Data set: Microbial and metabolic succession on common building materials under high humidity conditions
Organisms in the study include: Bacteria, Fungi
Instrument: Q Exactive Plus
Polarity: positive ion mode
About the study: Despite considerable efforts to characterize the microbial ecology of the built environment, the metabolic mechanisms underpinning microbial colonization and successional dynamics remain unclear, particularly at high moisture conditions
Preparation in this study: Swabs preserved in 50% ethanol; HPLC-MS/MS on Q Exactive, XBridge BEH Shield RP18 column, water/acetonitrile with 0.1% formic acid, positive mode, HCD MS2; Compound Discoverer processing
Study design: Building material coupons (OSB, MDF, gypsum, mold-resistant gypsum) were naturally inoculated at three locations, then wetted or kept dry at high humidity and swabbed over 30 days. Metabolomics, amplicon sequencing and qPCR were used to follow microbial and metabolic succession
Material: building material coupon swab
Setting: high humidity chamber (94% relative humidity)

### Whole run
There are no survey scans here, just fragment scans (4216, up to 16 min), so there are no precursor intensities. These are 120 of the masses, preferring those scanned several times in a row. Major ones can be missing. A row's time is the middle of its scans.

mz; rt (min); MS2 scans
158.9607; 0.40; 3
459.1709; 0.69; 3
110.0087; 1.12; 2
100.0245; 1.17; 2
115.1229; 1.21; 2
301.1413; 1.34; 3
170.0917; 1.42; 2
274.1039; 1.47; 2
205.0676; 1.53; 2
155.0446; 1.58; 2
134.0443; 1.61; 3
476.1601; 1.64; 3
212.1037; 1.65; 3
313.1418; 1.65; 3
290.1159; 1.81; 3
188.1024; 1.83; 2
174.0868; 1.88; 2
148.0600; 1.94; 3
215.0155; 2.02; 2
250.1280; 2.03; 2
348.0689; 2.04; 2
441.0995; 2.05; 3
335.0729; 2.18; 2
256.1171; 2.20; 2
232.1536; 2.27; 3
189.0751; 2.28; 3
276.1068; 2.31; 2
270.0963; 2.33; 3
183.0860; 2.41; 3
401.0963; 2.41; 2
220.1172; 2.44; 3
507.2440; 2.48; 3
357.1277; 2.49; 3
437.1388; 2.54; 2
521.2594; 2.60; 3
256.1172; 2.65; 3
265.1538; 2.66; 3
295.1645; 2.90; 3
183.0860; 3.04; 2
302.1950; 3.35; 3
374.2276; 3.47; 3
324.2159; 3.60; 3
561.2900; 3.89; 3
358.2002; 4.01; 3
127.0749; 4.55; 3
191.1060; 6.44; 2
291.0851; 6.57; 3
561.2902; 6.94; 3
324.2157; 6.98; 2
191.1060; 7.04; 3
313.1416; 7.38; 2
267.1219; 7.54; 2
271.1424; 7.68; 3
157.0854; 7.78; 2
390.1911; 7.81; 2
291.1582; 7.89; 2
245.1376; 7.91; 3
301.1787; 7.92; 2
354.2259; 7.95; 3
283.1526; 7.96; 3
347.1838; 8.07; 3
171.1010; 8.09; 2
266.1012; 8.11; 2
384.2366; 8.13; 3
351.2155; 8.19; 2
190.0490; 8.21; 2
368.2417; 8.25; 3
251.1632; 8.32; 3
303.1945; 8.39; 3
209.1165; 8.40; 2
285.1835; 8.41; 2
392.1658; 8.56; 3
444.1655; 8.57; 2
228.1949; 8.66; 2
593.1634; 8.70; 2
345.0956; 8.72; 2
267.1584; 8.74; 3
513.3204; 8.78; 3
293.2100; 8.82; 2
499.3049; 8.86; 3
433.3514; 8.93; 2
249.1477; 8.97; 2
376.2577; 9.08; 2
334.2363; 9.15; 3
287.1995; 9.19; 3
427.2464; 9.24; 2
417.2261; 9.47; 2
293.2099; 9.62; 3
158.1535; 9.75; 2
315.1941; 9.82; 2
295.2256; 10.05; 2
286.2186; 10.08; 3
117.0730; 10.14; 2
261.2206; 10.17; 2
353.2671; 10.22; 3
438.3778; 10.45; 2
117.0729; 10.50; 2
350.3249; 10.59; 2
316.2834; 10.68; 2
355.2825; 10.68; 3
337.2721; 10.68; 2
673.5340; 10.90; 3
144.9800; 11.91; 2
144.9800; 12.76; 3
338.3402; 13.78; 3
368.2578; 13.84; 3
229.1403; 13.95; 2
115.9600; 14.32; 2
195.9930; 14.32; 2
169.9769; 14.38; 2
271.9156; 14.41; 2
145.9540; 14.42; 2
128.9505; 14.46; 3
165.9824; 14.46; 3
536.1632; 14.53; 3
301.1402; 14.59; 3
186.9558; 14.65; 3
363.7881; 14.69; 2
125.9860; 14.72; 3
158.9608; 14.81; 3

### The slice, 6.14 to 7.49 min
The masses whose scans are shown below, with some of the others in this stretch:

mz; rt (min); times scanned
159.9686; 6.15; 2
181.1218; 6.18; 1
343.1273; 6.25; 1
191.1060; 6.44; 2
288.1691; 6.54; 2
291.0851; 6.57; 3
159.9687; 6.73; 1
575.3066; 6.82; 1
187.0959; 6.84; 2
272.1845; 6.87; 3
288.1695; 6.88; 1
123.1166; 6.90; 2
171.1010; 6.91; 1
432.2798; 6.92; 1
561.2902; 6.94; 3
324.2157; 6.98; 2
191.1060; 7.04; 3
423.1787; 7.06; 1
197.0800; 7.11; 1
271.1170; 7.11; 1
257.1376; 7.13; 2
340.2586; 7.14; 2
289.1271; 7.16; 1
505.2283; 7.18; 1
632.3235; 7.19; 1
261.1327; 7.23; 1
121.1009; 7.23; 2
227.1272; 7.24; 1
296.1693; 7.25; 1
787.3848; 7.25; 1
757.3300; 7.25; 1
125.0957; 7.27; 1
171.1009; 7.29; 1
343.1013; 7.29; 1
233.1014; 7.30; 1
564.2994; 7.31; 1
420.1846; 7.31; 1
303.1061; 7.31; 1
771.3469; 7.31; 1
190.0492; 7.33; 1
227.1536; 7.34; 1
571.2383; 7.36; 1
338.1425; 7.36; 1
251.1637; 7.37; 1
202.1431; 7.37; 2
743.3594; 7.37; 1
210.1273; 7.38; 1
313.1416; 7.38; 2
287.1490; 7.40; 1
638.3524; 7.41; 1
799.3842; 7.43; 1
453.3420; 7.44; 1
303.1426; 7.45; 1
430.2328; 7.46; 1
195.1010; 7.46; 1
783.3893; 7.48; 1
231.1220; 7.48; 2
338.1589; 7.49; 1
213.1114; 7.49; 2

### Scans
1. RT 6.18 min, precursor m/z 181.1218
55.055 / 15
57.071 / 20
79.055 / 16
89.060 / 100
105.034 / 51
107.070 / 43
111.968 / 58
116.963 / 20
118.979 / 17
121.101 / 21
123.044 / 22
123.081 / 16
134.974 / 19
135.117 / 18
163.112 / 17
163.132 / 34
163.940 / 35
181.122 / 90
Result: C11H17O2+; most likely C11H16O2 as [M+H]+. No structure assigned.

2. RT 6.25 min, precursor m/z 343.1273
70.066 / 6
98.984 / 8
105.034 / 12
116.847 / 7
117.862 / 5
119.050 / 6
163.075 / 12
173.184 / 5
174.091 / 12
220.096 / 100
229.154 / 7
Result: C18H19N2O5+; most likely C18H18N2O5 as [M+H]+. No structure assigned. Confidence 0.88.
Peaks: 70.066 C4H8N+; 105.034 C7H5O+; 119.050 C8H7O+; 163.075 C10H11O2+; 174.091 C11H12NO+; 220.096 C12H14NO3+

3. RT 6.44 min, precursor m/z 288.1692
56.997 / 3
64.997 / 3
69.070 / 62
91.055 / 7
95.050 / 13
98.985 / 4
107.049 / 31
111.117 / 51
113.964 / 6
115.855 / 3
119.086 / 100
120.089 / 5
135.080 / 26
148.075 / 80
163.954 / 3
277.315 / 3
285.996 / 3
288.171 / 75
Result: Formula candidates: C16H22N3O2+ 0.61. Top candidate: [M+H]+ of C16H21N3O2. If C16H22N3O2+: fragment formulas: 148.075 C9H10NO+, 135.080 C9H11O+, 119.086 C9H11+, 111.117 C8H15+, 107.049 C7H7O+, 95.050 C6H7O+, 91.055 C7H7+, 69.070 C5H9+.

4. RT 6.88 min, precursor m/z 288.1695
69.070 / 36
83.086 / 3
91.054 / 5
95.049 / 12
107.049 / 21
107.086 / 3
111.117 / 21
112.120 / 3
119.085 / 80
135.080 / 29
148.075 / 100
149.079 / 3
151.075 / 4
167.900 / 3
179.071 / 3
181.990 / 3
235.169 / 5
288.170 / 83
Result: Formula candidates: C16H22N3O2+ 0.65. Top candidate: [M+H]+ of C16H21N3O2. If C16H22N3O2+: fragments: 148.075 C9H10NO+, 135.080 C9H11O+, 119.085 C9H11+, 111.117 C8H15+, 107.049 C7H7O+, 95.049 C6H7O+, 91.054 C7H7+, 69.070 C5H9+.

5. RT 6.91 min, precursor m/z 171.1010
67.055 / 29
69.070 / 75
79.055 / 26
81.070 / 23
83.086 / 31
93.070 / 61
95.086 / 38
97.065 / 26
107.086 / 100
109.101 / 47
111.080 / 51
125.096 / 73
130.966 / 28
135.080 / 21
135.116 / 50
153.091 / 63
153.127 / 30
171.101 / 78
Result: Ion formula C9H15O3+; adduct and structure open. Confidence 1.00.
Peaks: 67.055 C5H7+; 69.070 C5H9+; 79.055 C6H7+ (loss of C3H8O3); 81.070 C6H9+ (loss of C3H6O3); 83.086 C6H11+ (loss of C3H4O3); 93.070 C7H9+ (loss of C2H6O3); 95.086 C7H11+ (loss of C2H4O3); 97.065 C6H9O+ (loss of C3H6O2); 107.086 C8H11+ (loss of CH2O2 + H2O); 109.101 C8H13+ (loss of CH2O3); 111.080 C7H11O+ (loss of C2H4O2); 125.096 C8H13O+ (loss of CH2O2); 135.080 C9H11O+ (loss of 2 H2O); 153.091 C9H13O2+ (loss of H2O); 171.101 precursor

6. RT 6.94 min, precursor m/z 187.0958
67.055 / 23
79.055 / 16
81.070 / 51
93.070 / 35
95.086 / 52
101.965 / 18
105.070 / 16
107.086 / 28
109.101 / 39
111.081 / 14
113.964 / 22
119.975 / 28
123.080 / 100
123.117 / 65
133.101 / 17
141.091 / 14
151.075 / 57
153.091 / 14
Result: Ion formula C9H15O4+; adduct and structure open. Confidence 1.00.
Peaks: 67.055 C5H7+; 79.055 C6H7+; 81.070 C6H9+; 93.070 C7H9+ (loss of C2H6O4); 95.086 C7H11+ (loss of C2H4O4); 105.070 C8H9+; 107.086 C8H11+ (loss of CH4O4); 109.101 C8H13+ (loss of CH2O4); 111.081 C7H11O+ (loss of C2H4O3); 123.080 C8H11O+ (loss of CH2O2 + H2O); 141.091 C8H13O2+ (loss of CH2O2); 151.075 C9H11O2+ (loss of 2 H2O)

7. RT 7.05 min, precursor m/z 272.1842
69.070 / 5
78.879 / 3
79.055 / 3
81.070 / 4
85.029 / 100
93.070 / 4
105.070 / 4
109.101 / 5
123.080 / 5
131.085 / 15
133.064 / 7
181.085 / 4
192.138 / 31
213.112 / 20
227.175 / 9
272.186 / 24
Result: Ion formula C14H26NO4+; adduct and structure open. Confidence 1.00.
Peaks: 69.070 C5H9+; 85.029 C4H5O2+; 93.070 C7H9+; 105.070 C8H9+; 109.101 C8H13+; 123.080 C8H11O+; 131.085 C10H11+; 133.064 C9H9O+; 192.138 C12H18NO+; 213.112 C11H17O4+ (loss of C3H9N); 272.186 precursor

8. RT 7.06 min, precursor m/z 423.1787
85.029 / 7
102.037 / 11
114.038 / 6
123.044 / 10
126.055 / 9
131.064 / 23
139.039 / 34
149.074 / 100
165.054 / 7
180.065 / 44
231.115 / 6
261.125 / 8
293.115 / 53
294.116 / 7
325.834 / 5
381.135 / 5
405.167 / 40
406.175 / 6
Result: C17H31N2O8S+; most likely C17H30N2O8S as [M+H]+. No structure assigned. Confidence 0.94.
Possible structures for C17H30N2O8S [M+H]+ (probability): CC(C)(CO)C(O)C(=O)NCCC(=O)NCCSC(=O)CC(O)CCC(=O)O 0.11; CC(O)(CC(=O)O)CC(=O)SCCNC(=O)CCNC(=O)C(O)C(C)(C)CO (in silico) 0.05; not listed 0.84
Peaks: 85.029 C4H5O2+; 102.037 C4H8NS+; 114.038 C5H8NS+; 123.044 C7H7O2+; 126.055 C6H8NO2+; 131.064 C5H11N2S+; 139.039 C7H7O3+; 149.074 C5H13N2OS+; 165.054 C9H9O3+; 180.065 C9H10NO3+; 231.115 C10H19N2O2S+

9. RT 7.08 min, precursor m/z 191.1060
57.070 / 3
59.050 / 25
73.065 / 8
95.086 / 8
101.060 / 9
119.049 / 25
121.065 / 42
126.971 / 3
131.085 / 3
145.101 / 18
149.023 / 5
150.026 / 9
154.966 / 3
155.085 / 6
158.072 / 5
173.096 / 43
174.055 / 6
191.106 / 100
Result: Ion formula C12H15O2+; adduct and structure open. Confidence 0.99.
Peaks: 57.070 C4H9+; 59.050 C3H7O+; 73.065 C4H9O+; 95.086 C7H11+ (loss of C5H4O2); 101.060 C5H9O2+ (loss of C7H6); 119.049 C8H7O+ (loss of C4H8O); 121.065 C8H9O+ (loss of C4H6O); 131.085 C10H11+ (loss of C2H4O2); 145.101 C11H13+ (loss of CH2O2); 155.085 C12H11+ (loss of 2 H2O); 158.072 C11H10O+•; 173.096 C12H13O+ (loss of H2O); 191.106 precursor

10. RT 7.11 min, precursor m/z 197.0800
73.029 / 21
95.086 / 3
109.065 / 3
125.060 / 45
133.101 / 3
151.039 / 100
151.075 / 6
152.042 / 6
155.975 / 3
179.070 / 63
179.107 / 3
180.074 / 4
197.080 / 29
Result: Ion formula C10H13O4+; adduct and structure open. Confidence 1.00. Class: Organooxygen compounds.
Peaks: 73.029 C3H5O2+; 125.060 C7H9O2+ (loss of C3H4O2); 151.039 C8H7O3+ (loss of C2H6O); 151.075 C9H11O2+ (loss of CH2O2); 179.070 C10H11O3+ (loss of H2O); 197.080 precursor

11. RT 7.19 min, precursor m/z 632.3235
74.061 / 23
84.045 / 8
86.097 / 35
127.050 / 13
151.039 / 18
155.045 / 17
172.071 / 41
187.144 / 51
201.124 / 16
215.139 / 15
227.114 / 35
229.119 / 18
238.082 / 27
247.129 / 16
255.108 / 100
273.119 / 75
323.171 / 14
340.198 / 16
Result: Low-mass fragments fit 155.045 C6H7N2O3+, 127.050 C5H7N2O2+, 86.097 C5H12N+, 84.045 C4H6NO+, 74.061 C3H8NO+.

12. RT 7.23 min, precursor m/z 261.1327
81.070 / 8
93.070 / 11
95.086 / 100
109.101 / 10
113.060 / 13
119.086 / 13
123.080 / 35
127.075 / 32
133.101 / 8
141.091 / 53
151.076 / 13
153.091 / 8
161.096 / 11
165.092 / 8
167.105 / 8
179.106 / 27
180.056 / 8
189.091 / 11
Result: Ion formula probably C12H21O6+. Confidence 0.61.
Peaks: 81.070 C6H9+; 93.070 C7H9+; 95.086 C7H11+; 109.101 C8H13+; 113.060 C6H9O2+; 119.086 C9H11+; 123.080 C8H11O+; 127.075 C7H11O2+; 133.101 C10H13+; 141.091 C8H13O2+; 151.076 C9H11O2+; 153.091 C9H13O2+; 161.096 C11H13O+; 165.092 C10H13O2+; 179.106 C11H15O2+; 189.091 C12H13O2+

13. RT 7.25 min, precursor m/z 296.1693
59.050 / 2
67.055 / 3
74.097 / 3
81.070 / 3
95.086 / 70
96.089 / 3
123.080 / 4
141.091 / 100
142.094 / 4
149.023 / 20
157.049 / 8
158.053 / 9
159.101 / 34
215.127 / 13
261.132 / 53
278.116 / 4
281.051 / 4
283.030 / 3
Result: A weak lead: MG 9:1;O3, C12H22O7, [M+NH4]+. Confidence 0.61.
Peaks: 95.086 C7H11+; 141.091 C8H13O2+; 149.023 C8H5O3+; 157.049 C7H9O4+; 159.101 C8H15O3+; 261.132 C12H21O6+ (loss of H2O + NH3)

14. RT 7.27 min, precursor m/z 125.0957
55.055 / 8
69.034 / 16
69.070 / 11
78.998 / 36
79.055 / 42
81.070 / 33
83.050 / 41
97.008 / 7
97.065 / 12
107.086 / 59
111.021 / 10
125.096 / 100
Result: Ion formula C8H13O+; adduct and structure open. Confidence 1.00.
Peaks: 55.055 C4H7+ (loss of C4H6O); 69.034 C4H5O+ (loss of C4H8); 69.070 C5H9+ (loss of C3H4O); 79.055 C6H7+ (loss of C2H6O); 81.070 C6H9+ (loss of C2H4O); 83.050 C5H7O+ (loss of C3H6); 97.065 C6H9O+ (loss of C2H4); 107.086 C8H11+ (loss of H2O); 125.096 precursor

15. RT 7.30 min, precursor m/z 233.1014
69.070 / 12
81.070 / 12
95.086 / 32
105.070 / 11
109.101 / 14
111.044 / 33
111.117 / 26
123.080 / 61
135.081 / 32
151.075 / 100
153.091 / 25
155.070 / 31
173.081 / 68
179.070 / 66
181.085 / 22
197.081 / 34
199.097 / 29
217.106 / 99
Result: C10H17O6+; most likely C10H16O6 as [M+H]+. No structure assigned. Confidence 0.93.
Peaks: 69.070 C5H9+; 81.070 C6H9+; 95.086 C7H11+; 105.070 C8H9+; 109.101 C8H13+; 111.044 C6H7O2+; 111.117 C8H15+; 123.080 C8H11O+; 135.081 C9H11O+; 151.075 C9H11O2+; 153.091 C9H13O2+ (loss of CH4O4); 155.070 C8H11O3+ (loss of C2H6O3); 173.081 C8H13O4+ (loss of C2H4O2); 179.070 C10H11O3+ (loss of 3 H2O); 197.081 C10H13O4+ (loss of 2 H2O)

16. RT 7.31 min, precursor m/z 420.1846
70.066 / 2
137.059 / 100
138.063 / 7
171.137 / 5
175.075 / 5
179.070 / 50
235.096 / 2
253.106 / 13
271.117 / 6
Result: C18H30NO10+; most likely C18H26O10 as [M+NH4]+. No structure assigned. Confidence 0.86.
Peaks: 137.059 C8H9O2+; 171.137 C10H19O2+; 175.075 C11H11O2+; 179.070 C10H11O3+; 253.106 C13H17O5+; 271.117 C13H19O6+

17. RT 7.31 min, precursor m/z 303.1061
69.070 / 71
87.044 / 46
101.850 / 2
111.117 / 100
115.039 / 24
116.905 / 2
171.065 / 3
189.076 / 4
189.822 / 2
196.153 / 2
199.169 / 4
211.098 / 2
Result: Precursor ion composition C13H19O8+; no structure assigned.
Peaks: 69.070 C5H9+; 87.044 C4H7O2+; 111.117 C8H15+; 115.039 C5H7O3+

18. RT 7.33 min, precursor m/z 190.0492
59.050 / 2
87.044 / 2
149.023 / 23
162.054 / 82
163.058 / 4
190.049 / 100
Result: C10H8NO3+; most likely C10H7NO3 as [M+H]+. No structure assigned. Confidence 0.88.
Possible structures for C10H7NO3 [M+H]+ (probability): Kynurenic acid, O=C(O)c1cc(=O)c2ccccc2[nH]1 0.44; not listed 0.56
Peaks: 149.023 C8H5O3+ (loss of C2H3N); 162.054 C9H8NO2+ (loss of CO); 190.049 precursor

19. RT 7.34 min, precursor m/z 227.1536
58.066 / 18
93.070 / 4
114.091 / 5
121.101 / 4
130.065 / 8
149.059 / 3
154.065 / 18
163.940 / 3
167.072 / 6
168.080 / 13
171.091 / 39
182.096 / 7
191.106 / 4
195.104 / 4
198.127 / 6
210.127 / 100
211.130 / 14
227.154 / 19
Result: C15H19N2+; most likely C15H18N2 as [M+H]+. No structure assigned. Confidence 0.97.
Possible structures for C15H18N2 [M+H]+ (probability): CC(C)=CC1NCCc2c[nH]c3cccc1c23 0.16; not listed 0.84
Peaks: 58.066 C3H8N+; 130.065 C9H8N+ (loss of C6H11N); 154.065 C11H8N+ (loss of C4H11N); 168.080 C12H10N+ (loss of C3H9N); 171.091 C11H11N2+ (loss of C4H8); 182.096 C13H12N+ (loss of C2H7N); 198.127 C14H16N+ (loss of CH3N); 210.127 C15H16N+ (loss of NH3); 227.154 precursor

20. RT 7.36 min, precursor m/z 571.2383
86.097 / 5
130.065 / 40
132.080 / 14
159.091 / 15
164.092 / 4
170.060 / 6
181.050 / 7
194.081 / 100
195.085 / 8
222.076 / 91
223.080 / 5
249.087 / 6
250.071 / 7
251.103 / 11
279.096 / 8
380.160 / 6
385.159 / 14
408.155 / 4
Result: C28H35N4O9+; most likely C28H34N4O9 as [M+H]+. No structure assigned. Confidence 0.94.
Possible structures for C28H34N4O9 [M+H]+ (probability): TMC-2A, COc1c(O)cc2c(c1O)CN(C(=O)C(N)Cc1c[nH]c3ccccc13)C(C(=O)NC(CC(CO)CO)C(=O)O)C2 0.50; COc1cc2c(c(O)c1O)CC(C(=O)NC(CC(CO)CO)C(=O)O)N(C(=O)C(N)Cc1c[nH]c3ccccc13)C2 (in silico) 0.04; not listed 0.46
Peaks: 86.097 C5H12N+; 130.065 C9H8N+; 132.080 C9H10N+; 159.091 C10H11N2+; 164.092 C6H14NO4+; 170.060 C11H8NO+; 181.050 C9H9O4+; 194.081 C10H12NO3+; 222.076 C11H12NO4+; 249.087 C12H13N2O4+; 250.071 C12H12NO5+; 251.103 C12H15N2O4+; 279.096 C13H15N2O5+; 380.160 C21H22N3O4+; 385.159 C17H25N2O8+; 408.155 C22H22N3O5+

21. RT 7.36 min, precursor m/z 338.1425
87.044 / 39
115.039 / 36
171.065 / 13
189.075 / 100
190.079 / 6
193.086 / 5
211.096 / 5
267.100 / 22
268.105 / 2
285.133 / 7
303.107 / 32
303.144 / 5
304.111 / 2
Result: Losses from the precursor: H2O + NH3 to 303.107. Low-mass fragments fit 115.039 C5H7O3+, 87.044 C4H7O2+.

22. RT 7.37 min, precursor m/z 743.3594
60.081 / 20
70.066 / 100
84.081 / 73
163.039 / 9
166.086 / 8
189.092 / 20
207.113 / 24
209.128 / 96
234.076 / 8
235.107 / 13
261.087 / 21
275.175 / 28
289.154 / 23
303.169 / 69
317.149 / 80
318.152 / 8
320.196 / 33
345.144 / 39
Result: Low-mass fragments fit 84.081 C5H10N+, 70.066 C4H8N+, 60.081 C3H10N+.

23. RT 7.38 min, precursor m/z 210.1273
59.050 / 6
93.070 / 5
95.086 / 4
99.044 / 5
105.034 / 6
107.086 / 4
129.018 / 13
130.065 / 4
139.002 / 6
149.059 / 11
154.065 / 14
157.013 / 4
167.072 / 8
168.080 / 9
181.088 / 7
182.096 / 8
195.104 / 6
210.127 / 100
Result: Comes out with scan 19, and the two masses fit one molecule, C15H18N2, as [M+H]+ there and [M+H-NH3]+ here. The ion is then C15H16N+.

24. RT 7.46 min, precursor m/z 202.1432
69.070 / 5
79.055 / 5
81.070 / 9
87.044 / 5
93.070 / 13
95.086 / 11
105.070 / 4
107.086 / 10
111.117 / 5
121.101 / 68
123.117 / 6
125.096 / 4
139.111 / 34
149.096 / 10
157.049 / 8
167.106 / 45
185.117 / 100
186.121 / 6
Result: Ion formula C10H20NO3+; adduct and structure open. Confidence 1.00.
Peaks: 69.070 C5H9+; 79.055 C6H7+; 81.070 C6H9+; 87.044 C4H7O2+; 93.070 C7H9+; 95.086 C7H11+; 105.070 C8H9+; 107.086 C8H11+; 111.117 C8H15+ (loss of C2H5NO3); 121.101 C9H13+; 123.117 C9H15+ (loss of CH5NO3); 139.111 C9H15O+ (loss of CH5NO2); 149.096 C10H13O+ (loss of 2 H2O + NH3); 167.106 C10H15O2+ (loss of H2O + NH3); 185.117 C10H17O3+ (loss of NH3)

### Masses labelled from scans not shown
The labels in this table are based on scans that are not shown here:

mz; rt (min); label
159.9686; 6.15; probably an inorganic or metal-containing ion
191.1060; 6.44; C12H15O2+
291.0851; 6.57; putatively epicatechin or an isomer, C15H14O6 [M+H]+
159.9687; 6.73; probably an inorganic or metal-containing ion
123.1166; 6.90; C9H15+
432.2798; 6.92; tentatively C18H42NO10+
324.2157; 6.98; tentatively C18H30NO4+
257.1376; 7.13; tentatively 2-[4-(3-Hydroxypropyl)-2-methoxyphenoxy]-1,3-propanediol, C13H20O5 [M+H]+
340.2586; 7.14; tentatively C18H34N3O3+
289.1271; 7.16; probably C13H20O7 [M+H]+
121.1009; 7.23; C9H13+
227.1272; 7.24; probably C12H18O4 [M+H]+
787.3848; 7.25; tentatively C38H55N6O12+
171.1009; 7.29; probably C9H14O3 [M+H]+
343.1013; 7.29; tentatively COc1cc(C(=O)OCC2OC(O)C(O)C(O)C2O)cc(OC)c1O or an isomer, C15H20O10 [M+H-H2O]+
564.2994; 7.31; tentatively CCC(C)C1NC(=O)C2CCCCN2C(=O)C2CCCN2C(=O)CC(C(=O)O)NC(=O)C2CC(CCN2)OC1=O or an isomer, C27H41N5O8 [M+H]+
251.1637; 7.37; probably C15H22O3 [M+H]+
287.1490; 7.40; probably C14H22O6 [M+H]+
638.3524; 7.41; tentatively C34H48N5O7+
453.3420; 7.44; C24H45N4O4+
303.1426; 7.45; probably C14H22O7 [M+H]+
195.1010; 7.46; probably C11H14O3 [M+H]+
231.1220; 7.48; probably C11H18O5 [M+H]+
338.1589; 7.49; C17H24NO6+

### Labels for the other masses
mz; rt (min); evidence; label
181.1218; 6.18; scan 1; probably C11H16O2 [M+H]+
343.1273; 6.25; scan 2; probably C18H18N2O5 [M+H]+
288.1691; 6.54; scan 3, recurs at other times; no label (perhaps background, or a peak's tail)
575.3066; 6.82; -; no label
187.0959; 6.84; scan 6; C9H15O4+
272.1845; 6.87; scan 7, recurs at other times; C14H26NO4+ (perhaps background, or a peak's tail)
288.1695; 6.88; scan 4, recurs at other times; no label (perhaps background, or a peak's tail)
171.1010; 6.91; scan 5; C9H15O3+
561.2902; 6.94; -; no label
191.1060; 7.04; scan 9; C12H15O2+
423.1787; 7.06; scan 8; probably C17H30N2O8S [M+H]+
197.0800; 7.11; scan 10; C10H13O4+
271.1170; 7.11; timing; probably [M+H-H2O]+ of the molecule that gives 289.1271 (C13H20O7)
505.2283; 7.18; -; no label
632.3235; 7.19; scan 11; no label
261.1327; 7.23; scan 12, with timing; probably [M+H-H2O]+ of the molecule that gives 296.1693 (tentatively MG 9:1;O3)
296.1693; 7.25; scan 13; tentatively MG 9:1;O3, C12H22O7 [M+NH4]+
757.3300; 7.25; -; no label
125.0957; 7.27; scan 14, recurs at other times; C8H13O+ (perhaps background, or a peak's tail)
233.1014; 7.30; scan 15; probably C10H16O6 [M+H]+
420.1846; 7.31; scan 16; probably C18H26O10 [M+NH4]+
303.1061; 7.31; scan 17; C13H19O8+
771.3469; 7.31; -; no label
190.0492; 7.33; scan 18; probably C10H7NO3 [M+H]+
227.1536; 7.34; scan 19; probably C15H18N2 [M+H]+
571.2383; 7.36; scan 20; probably C28H34N4O9 [M+H]+
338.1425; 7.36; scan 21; no label
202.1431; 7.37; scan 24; C10H20NO3+
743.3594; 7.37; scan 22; no label
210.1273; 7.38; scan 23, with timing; probably [M+H-NH3]+ of the molecule that gives 227.1536 (C15H18N2)
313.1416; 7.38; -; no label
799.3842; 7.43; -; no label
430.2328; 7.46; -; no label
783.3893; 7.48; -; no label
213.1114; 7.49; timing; probably [M+H-H2O]+ of the molecule that gives 231.1220 (C11H18O5)

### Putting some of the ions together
- At 7.16 min, 2 masses probably come from one molecule, C13H20O7: 289.1271 [M+H]+ and 271.1170 [M+H-H2O]+.
- At 7.25 min, 2 masses probably come from one molecule, tentatively MG 9:1;O3 (C12H22O7): 296.1693 [M+NH4]+ and 261.1327 [M+H-H2O]+.
- At 7.34 min, 2 masses probably come from one molecule, C15H18N2: 227.1536 [M+H]+ and 210.1273 [M+H-NH3]+.
- At 7.48 min, 2 masses probably come from one molecule, C11H18O5: 231.1220 [M+H]+ and 213.1114 [M+H-H2O]+.